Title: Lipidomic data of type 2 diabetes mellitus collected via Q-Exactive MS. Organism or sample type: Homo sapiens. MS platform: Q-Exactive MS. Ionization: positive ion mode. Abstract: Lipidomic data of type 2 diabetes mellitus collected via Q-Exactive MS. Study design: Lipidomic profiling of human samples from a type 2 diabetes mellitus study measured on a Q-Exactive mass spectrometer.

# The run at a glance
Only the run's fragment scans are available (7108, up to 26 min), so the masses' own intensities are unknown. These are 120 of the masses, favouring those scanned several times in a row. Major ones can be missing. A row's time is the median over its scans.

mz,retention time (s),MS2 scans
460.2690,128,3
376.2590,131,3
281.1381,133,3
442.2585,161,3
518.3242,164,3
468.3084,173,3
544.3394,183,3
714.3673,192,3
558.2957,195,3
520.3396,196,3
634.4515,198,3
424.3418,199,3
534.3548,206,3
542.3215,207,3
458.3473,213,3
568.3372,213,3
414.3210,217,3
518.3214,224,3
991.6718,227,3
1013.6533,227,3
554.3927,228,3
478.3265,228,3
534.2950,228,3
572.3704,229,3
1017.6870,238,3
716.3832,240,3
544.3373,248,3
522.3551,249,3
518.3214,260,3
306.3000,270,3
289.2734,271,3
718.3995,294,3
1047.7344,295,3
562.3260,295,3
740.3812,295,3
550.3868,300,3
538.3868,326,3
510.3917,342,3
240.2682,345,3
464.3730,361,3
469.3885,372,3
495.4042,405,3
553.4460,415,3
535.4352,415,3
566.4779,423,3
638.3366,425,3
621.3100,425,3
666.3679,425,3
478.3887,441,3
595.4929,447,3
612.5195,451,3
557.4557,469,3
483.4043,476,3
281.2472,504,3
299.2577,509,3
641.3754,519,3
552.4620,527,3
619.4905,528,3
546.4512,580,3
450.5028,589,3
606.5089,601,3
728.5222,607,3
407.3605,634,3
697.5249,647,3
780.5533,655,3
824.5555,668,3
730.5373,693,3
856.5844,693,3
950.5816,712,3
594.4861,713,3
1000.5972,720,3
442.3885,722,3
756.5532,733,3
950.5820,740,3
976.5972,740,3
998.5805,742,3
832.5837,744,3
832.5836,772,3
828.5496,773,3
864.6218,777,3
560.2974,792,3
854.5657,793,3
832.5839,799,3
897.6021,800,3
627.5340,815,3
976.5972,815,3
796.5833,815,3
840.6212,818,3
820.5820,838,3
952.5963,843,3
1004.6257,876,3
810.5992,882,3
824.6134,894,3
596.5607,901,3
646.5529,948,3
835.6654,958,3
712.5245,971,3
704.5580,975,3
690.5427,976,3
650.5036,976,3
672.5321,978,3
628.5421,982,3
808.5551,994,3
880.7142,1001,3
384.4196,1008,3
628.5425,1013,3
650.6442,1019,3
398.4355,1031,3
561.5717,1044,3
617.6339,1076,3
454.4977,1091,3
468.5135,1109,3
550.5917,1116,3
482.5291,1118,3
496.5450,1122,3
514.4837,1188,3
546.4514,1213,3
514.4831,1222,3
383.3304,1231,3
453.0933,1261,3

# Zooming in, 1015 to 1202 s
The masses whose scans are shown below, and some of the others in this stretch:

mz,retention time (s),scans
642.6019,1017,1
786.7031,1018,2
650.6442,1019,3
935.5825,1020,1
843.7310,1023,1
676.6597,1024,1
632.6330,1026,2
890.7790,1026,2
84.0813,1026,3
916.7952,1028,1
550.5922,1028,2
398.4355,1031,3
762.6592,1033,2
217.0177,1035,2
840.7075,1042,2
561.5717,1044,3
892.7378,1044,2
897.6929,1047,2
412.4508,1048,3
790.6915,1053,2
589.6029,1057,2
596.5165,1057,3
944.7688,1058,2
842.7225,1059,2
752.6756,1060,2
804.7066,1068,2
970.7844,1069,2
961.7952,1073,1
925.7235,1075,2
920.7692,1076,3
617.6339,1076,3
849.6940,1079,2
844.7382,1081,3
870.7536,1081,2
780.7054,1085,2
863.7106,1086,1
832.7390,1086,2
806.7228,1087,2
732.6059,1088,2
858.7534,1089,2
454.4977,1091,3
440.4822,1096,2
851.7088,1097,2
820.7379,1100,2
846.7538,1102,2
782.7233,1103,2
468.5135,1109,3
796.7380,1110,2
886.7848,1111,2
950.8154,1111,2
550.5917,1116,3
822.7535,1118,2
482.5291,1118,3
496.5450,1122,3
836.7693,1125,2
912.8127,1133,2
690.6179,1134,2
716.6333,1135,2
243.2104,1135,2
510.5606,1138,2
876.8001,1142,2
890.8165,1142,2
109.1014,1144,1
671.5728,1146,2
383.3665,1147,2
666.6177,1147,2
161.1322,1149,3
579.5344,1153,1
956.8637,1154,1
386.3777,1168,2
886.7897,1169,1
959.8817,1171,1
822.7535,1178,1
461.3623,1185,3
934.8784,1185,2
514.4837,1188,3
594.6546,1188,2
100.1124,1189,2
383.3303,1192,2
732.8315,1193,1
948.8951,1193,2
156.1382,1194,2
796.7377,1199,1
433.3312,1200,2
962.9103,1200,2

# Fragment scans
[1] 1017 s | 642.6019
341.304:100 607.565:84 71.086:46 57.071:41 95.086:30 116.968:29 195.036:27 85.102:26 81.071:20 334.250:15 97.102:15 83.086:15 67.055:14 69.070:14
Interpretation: Lipid: DG 18:0_18:0 (C39H76O5, [M+NH4]+). Branching and the place of the chain on the backbone are not determined.
Annotated peaks: 57.071 C4H9+; 67.055 C5H7+; 69.070 C5H9+; 71.086 C5H11+; 81.071 C6H9+; 83.086 C6H11+; 85.102 C6H13+; 95.086 C7H11+; 97.102 C7H13+

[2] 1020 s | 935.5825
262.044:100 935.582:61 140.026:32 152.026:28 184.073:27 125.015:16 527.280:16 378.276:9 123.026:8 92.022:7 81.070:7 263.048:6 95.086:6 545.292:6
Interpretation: Small ions: 95.086 C7H11+, 81.070 C6H9+.

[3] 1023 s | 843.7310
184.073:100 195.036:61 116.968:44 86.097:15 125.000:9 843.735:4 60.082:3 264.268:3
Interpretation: Fragments are those of a sphingomyelin. Mass fits SM 44:1;O2, C49H99N2O6P, as [M+H]+.
Annotated peaks: 86.097 C5H12N+; 125.000 C2H6O4P+; 184.073 C5H15NO4P+; 843.735 C49H100N2O6P+ precursor

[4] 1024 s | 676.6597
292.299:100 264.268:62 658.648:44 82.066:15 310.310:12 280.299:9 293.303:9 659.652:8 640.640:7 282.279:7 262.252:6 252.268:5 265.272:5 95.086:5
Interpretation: Cer 44:2;O2, C44H85NO3, [M+H]+; ceramide by its class-specific fragments.
Annotated peaks: 82.066 C5H8N+; 95.086 C7H11+; 640.640 C44H82NO+

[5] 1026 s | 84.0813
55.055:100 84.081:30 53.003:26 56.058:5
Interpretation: Tentative composition C5H10N+.
Annotated peaks: 55.055 C4H7+; 84.081 C5H10N+ precursor

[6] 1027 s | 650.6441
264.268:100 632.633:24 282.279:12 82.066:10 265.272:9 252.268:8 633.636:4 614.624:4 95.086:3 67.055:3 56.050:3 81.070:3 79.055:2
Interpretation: Lipid: Cer 18:1;O2/24:0 (C42H83NO3, [M+H]+). Double-bond positions are not determined.
Annotated peaks: 82.066 C5H8N+; 282.279 C18H36NO+; 614.624 C42H80NO+

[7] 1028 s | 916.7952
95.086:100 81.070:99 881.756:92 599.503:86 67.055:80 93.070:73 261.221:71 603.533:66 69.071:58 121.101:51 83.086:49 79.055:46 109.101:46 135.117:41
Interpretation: Tentative composition C57H106NO7+.
Annotated peaks: 67.055 C5H7+; 69.071 C5H9+; 79.055 C6H7+; 81.070 C6H9+; 83.086 C6H11+; 93.070 C7H9+; 95.086 C7H11+; 109.101 C8H13+; 121.101 C9H13+; 135.117 C10H15+

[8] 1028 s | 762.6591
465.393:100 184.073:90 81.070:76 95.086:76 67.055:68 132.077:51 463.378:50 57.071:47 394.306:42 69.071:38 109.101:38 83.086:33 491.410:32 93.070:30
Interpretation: Level 4: C47H88NO6+.
Annotated peaks: 57.071 C4H9+; 67.055 C5H7+; 69.071 C5H9+; 81.070 C6H9+; 83.086 C6H11+; 93.070 C7H9+; 95.086 C7H11+; 109.101 C8H13+; 491.410 C31H55O4+

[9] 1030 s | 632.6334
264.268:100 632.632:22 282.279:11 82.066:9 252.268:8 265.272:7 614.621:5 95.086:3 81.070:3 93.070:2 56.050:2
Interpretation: Composition C42H82NO2+; not identified further.

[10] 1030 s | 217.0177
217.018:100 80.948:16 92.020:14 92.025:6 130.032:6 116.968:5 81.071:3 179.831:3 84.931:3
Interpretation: Likely inorganic or metal-containing ion. A better scan would help confirm this.

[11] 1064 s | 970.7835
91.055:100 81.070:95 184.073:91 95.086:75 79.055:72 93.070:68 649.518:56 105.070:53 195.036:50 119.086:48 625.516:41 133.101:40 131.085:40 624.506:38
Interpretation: The ion is best explained as C63H104NO6+.
Annotated peaks: 79.055 C6H7+; 81.070 C6H9+; 91.055 C7H7+; 93.070 C7H9+; 95.086 C7H11+; 105.070 C8H9+; 119.086 C9H11+; 131.085 C10H11+; 133.101 C10H13+

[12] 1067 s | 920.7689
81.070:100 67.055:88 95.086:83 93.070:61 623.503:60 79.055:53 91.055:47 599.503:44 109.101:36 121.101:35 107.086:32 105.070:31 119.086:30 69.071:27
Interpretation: triacylglycerol; TG 56:8; C59H98O6; [M+NH4]+. Sum composition; the individual chains are not resolved.
Annotated peaks: 67.055 C5H7+; 69.071 C5H9+; 79.055 C6H7+; 81.070 C6H9+; 91.055 C7H7+; 93.070 C7H9+; 95.086 C7H11+; 105.070 C8H9+; 107.086 C8H11+; 109.101 C8H13+; 119.086 C9H11+; 121.101 C9H13+

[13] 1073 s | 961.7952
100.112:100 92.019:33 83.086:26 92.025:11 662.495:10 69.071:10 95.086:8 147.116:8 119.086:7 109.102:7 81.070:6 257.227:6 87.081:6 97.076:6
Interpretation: Composition C61H105N2O6+; not identified further. Another ion of the same compound would help confirm this.
Annotated peaks: 69.071 C5H9+; 81.070 C6H9+; 83.086 C6H11+; 87.081 C5H11O+; 92.025 C6H4O+•; 95.086 C7H11+; 97.076 C5H9N2+; 100.112 C6H14N+; 109.102 C8H13+; 119.086 C9H11+; 257.227 C19H29+

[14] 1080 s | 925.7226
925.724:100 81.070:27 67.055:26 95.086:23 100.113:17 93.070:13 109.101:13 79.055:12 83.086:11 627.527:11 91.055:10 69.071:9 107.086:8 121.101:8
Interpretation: This mass peaks at the same time as that of scan 12, and together they fit one molecule, C59H98O6, as [M+NH4]+ there and [M+Na]+ here. That would make the ion C59H98NaO6+.
Annotated peaks: 67.055 C5H7+; 69.071 C5H9+; 79.055 C6H7+; 81.070 C6H9+; 83.086 C6H11+; 91.055 C7H7+; 93.070 C7H9+; 95.086 C7H11+; 107.086 C8H11+; 109.101 C8H13+; 121.101 C9H13+; 925.724 C59H98NaO6+ precursor

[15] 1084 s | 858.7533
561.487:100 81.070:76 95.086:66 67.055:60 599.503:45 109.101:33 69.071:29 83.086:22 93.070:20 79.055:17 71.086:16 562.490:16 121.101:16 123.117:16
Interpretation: Lipid: TG 51:4 (C54H96O6, [M+NH4]+). Sum composition; the individual chains are not resolved.
Annotated peaks: 67.055 C5H7+; 69.071 C5H9+; 71.086 C5H11+; 79.055 C6H7+; 81.070 C6H9+; 83.086 C6H11+; 93.070 C7H9+; 95.086 C7H11+; 109.101 C8H13+; 121.101 C9H13+; 123.117 C9H15+

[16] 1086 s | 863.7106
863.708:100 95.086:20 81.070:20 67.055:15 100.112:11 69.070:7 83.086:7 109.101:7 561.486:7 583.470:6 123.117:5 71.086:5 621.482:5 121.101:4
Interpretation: Elutes with scan 15, and the two masses fit one molecule, C54H96O6, as [M+NH4]+ there and [M+Na]+ here. So this ion is probably C54H96NaO6+.
Annotated peaks: 67.055 C5H7+; 69.070 C5H9+; 71.086 C5H11+; 81.070 C6H9+; 83.086 C6H11+; 95.086 C7H11+; 109.101 C8H13+; 121.101 C9H13+; 123.117 C9H15+; 561.486 C34H66NaO4+; 583.470 C36H64NaO4+; 863.708 C54H96NaO6+ precursor

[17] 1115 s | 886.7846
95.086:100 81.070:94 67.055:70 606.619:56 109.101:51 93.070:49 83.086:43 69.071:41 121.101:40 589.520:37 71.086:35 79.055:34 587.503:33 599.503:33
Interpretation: Composition C56H104NO6+; not identified further. Likely class: Glycerolipids.
Annotated peaks: 67.055 C5H7+; 69.071 C5H9+; 71.086 C5H11+; 79.055 C6H7+; 81.070 C6H9+; 83.086 C6H11+; 93.070 C7H9+; 95.086 C7H11+; 109.101 C8H13+; 121.101 C9H13+; 589.520 C38H69O4+; 606.619 C40H80NO2+

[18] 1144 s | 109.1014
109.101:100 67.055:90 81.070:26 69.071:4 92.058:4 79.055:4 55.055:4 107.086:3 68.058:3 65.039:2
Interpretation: Composition C8H13+; not identified further.
Annotated peaks: 67.055 C5H7+; 69.071 C5H9+; 81.070 C6H9+; 109.101 C8H13+ precursor

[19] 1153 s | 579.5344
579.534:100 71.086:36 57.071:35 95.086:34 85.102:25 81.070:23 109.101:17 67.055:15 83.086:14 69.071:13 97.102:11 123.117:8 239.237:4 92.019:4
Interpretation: Composition C37H71O4+; not identified further. Likely class: Glycerolipids.
Annotated peaks: 57.071 C4H9+; 67.055 C5H7+; 69.071 C5H9+; 71.086 C5H11+; 81.070 C6H9+; 83.086 C6H11+; 85.102 C6H13+; 95.086 C7H11+; 97.102 C7H13+; 109.101 C8H13+; 123.117 C9H15+; 239.237 C16H31O+; 579.534 C37H71O4+ precursor

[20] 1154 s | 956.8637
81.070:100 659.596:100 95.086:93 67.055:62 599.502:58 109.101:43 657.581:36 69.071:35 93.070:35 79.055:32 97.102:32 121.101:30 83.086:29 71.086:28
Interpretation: Composition C61H114NO6+; not identified further. Likely class: Glycerolipids.
Annotated peaks: 67.055 C5H7+; 69.071 C5H9+; 71.086 C5H11+; 79.055 C6H7+; 81.070 C6H9+; 83.086 C6H11+; 93.070 C7H9+; 95.086 C7H11+; 97.102 C7H13+; 109.101 C8H13+; 121.101 C9H13+

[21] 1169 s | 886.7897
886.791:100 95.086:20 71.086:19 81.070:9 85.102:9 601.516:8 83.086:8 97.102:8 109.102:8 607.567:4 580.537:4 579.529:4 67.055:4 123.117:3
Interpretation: Tentative composition C55H106NaO6+.

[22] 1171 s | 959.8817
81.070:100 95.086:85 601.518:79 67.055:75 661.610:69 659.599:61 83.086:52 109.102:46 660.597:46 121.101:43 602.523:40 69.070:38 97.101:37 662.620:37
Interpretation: Tentative composition C61H116NO6+.

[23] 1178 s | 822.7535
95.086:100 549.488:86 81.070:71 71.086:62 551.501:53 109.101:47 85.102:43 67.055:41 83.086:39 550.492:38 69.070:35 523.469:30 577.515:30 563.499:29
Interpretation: Tentative composition C51H100NO6+.
Annotated peaks: 67.055 C5H7+; 69.070 C5H9+; 71.086 C5H11+; 81.070 C6H9+; 83.086 C6H11+; 85.102 C6H13+; 95.086 C7H11+; 109.101 C8H13+; 549.488 C35H65O4+

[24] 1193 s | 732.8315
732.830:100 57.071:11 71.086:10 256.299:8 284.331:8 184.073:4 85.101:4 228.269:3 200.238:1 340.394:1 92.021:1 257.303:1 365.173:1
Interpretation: Small ions: 85.101 C6H13+, 71.086 C5H11+.

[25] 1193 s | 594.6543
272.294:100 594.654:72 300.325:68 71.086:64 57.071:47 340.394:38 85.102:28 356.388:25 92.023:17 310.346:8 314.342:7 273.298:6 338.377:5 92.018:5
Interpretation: Tentative composition C40H84NO+.

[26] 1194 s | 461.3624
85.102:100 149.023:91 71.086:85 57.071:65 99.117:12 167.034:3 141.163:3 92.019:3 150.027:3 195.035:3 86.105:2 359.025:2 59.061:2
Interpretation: Tentatively CC(C)CCCCCCCCOC(=O)c1ccccc1C(=O)OCCCCCCCC(C)C or a related isomer (C29H48O4, [M+H]+). Likely class: Benzene and substituted derivatives.
Annotated peaks: 57.071 C4H9+; 71.086 C5H11+; 85.102 C6H13+; 99.117 C7H15+; 149.023 C8H5O3+
Ranked candidates for C29H48O4 [M+H]+: CC(C)CCCCCCCCOC(=O)c1ccccc1C(=O)OCCCCCCCC(C)C, p=0.16; 1-O-decyl 2-O-undecyl benzene-1,2-dicarboxylate, CCCCCCCCCCCOC(=O)c1ccccc1C(=O)OCCCCCCCCCC, p=0.08; CC(C)CCCCCCCCCCOC(=O)c1ccccc1C(=O)OCCCCCC(C)C, p=0.05; 1-O-decyl 2-O-(9-methyldecyl) benzene-1,2-dicarboxylate, CCCCCCCCCCOC(=O)c1ccccc1C(=O)OCCCCCCCCC(C)C, p=0.04; 2-O-(8-methylnonyl) 1-O-undecyl benzene-1,2-dicarboxylate, CCCCCCCCCCCOC(=O)c1ccccc1C(=O)OCCCCCCCC(C)C, p=0.03; other, p=0.64

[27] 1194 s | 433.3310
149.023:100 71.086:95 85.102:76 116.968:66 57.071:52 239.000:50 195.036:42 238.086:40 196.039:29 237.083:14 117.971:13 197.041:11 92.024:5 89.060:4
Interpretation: Ion C27H45O4+, likely [M+H]+ of C27H44O4; structure open.
Annotated peaks: 57.071 C4H9+; 71.086 C5H11+; 85.102 C6H13+; 149.023 C8H5O3+
Ranked candidates for C27H44O4 [M+H]+: 2-O-decyl 1-O-nonyl benzene-1,2-dicarboxylate, CCCCCCCCCCOC(=O)c1ccccc1C(=O)OCCCCCCCCC, p=0.11; CC(C)CCCCCCCOC(=O)c1ccccc1C(=O)OCCCCCCC(C)C, p=0.05; 1-O-decyl 2-O-(7-methyloctyl) benzene-1,2-dicarboxylate, CCCCCCCCCCOC(=O)c1ccccc1C(=O)OCCCCCCC(C)C, p=0.04; other, p=0.80

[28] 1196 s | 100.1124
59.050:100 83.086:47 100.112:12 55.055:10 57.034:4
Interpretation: Composition C6H14N+; not identified further. Much of the strong signal is not assigned to this ion.

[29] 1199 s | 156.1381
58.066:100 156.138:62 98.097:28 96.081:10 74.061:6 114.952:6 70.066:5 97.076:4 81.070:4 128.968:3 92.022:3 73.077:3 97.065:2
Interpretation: [M+H]+ of C9H17NO; best candidate, uncertain: Triacetonamine, CC1(C)CC(=O)CC(C)(C)N1.
Annotated peaks: 58.066 C3H8N+; 70.066 C4H8N+; 74.061 C3H8NO+; 96.081 C6H10N+; 98.097 C6H12N+; 156.138 C9H18NO+ precursor
Ranked candidates for C9H17NO [M+H]+: Triacetonamine, CC1(C)CC(=O)CC(C)(C)N1, p=0.65; other, p=0.35

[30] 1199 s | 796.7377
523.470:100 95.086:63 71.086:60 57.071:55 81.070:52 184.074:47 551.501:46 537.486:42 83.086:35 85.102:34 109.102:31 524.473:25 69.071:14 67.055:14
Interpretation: Small ions: 109.102 C8H13+, 95.086 C7H11+, 85.102 C6H13+, 83.086 C6H11+, 81.070 C6H9+, 71.086 C5H11+, 67.055 C5H7+.

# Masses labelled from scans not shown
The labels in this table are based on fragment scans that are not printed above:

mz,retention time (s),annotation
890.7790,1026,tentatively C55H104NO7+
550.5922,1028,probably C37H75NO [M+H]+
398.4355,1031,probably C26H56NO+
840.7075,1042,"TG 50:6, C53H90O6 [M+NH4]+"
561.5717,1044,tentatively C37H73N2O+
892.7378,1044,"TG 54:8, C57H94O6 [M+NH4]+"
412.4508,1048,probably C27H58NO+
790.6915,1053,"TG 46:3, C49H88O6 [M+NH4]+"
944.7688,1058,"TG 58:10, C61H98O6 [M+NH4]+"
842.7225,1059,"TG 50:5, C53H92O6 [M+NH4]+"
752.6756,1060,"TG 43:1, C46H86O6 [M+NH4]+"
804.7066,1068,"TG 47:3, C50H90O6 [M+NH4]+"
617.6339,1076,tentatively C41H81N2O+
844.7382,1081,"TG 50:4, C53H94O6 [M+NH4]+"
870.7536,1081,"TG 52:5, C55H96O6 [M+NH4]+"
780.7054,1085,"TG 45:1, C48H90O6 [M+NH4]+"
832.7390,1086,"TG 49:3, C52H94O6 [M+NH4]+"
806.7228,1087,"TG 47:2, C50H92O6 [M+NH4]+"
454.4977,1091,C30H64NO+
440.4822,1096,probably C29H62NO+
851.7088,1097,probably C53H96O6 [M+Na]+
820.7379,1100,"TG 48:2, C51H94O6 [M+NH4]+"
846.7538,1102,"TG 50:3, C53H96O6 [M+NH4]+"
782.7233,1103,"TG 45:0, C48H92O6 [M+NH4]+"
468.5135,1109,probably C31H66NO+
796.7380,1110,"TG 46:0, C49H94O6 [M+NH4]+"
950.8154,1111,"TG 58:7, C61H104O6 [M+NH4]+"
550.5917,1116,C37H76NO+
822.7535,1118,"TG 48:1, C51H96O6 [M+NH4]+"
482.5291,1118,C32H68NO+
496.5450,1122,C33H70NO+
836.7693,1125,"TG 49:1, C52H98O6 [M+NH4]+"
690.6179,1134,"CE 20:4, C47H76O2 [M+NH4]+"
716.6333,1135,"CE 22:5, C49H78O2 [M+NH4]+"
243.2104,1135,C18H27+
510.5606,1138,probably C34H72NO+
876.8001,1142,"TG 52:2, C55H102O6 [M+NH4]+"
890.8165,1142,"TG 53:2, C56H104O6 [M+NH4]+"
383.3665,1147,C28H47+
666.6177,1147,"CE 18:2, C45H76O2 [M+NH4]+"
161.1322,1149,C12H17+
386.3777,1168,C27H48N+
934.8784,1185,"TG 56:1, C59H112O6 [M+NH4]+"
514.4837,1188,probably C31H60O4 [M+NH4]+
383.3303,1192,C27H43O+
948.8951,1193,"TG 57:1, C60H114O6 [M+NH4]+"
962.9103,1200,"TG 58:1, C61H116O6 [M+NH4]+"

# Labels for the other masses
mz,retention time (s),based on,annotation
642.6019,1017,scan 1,"DG 18:0_18:0, C39H76O5 [M+NH4]+"
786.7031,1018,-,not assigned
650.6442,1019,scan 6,"Cer 18:1;O2/24:0, C42H83NO3 [M+H]+"
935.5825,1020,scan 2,not assigned
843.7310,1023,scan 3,"SM 44:1;O2, C49H99N2O6P [M+H]+"
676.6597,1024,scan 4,"Cer 44:2;O2, C44H85NO3 [M+H]+"
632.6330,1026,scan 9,probably C42H82NO2+
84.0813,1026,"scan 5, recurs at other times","tentatively C5H10N+ (perhaps background, or a peak's tail)"
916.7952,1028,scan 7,tentatively C57H106NO7+
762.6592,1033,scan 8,C47H88NO6+
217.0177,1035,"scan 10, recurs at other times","probably an inorganic or metal-containing ion (perhaps background, or a peak's tail)"
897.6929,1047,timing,probably [M+Na]+ of the molecule that gives 892.7378 (TG 54:8)
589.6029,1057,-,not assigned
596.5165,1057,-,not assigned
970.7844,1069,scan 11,C63H104NO6+
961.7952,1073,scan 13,probably C61H105N2O6+
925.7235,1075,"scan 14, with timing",probably [M+Na]+ of the molecule that gives 920.7692 (TG 56:8)
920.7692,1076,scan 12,"TG 56:8, C59H98O6 [M+NH4]+"
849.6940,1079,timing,probably [M+Na]+ of the molecule that gives 844.7382 (TG 50:4)
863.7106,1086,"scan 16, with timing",probably [M+Na]+ of the molecule that gives 858.7534 (TG 51:4)
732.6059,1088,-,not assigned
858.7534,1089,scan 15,"TG 51:4, C54H96O6 [M+NH4]+"
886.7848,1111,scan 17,C56H104NO6+
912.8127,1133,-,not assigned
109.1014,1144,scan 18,C8H13+
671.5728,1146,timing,probably [M+Na]+ of the molecule that gives 666.6177 (CE 18:2)
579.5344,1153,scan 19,C37H71O4+
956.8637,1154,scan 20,C61H114NO6+
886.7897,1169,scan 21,perhaps an isotope peak of C55H106NaO6+
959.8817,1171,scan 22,perhaps an isotope peak of C61H116NO6+
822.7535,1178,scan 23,tentatively C51H100NO6+
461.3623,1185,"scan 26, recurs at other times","tentatively CC(C)CCCCCCCCOC(=O)c1ccccc1C(=O)OCCCCCCCC(C)C or an isomer, C29H48O4 [M+H]+, usually a lab contaminant (perhaps background, or a peak's tail)"
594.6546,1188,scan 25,tentatively C40H84NO+
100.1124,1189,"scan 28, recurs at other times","probably C6H14N+ (the spectrum may be mixed) (perhaps background, or a peak's tail)"
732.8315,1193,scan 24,not assigned
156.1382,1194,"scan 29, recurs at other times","tentatively Triacetonamine, C9H17NO [M+H]+, usually a lab contaminant (perhaps background, or a peak's tail)"
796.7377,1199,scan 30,not assigned
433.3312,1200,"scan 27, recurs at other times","probably C27H44O4 [M+H]+ (perhaps background, or a peak's tail)"

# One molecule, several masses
- At 1044 s, 2 masses probably come from one molecule, TG 54:8 (C57H94O6): 892.7378 [M+NH4]+ and 897.6929 [M+Na]+.
- At 1076 s, 2 masses probably come from one molecule, TG 56:8 (C59H98O6): 920.7692 [M+NH4]+ and 925.7235 [M+Na]+.
- At 1081 s, 2 masses probably come from one molecule, TG 50:4 (C53H94O6): 844.7382 [M+NH4]+ and 849.6940 [M+Na]+.
- At 1089 s, 2 masses probably come from one molecule, TG 51:4 (C54H96O6): 858.7534 [M+NH4]+ and 863.7106 [M+Na]+.
- At 1147 s, 2 masses probably come from one molecule, CE 18:2 (C45H76O2): 666.6177 [M+NH4]+ and 671.5728 [M+Na]+.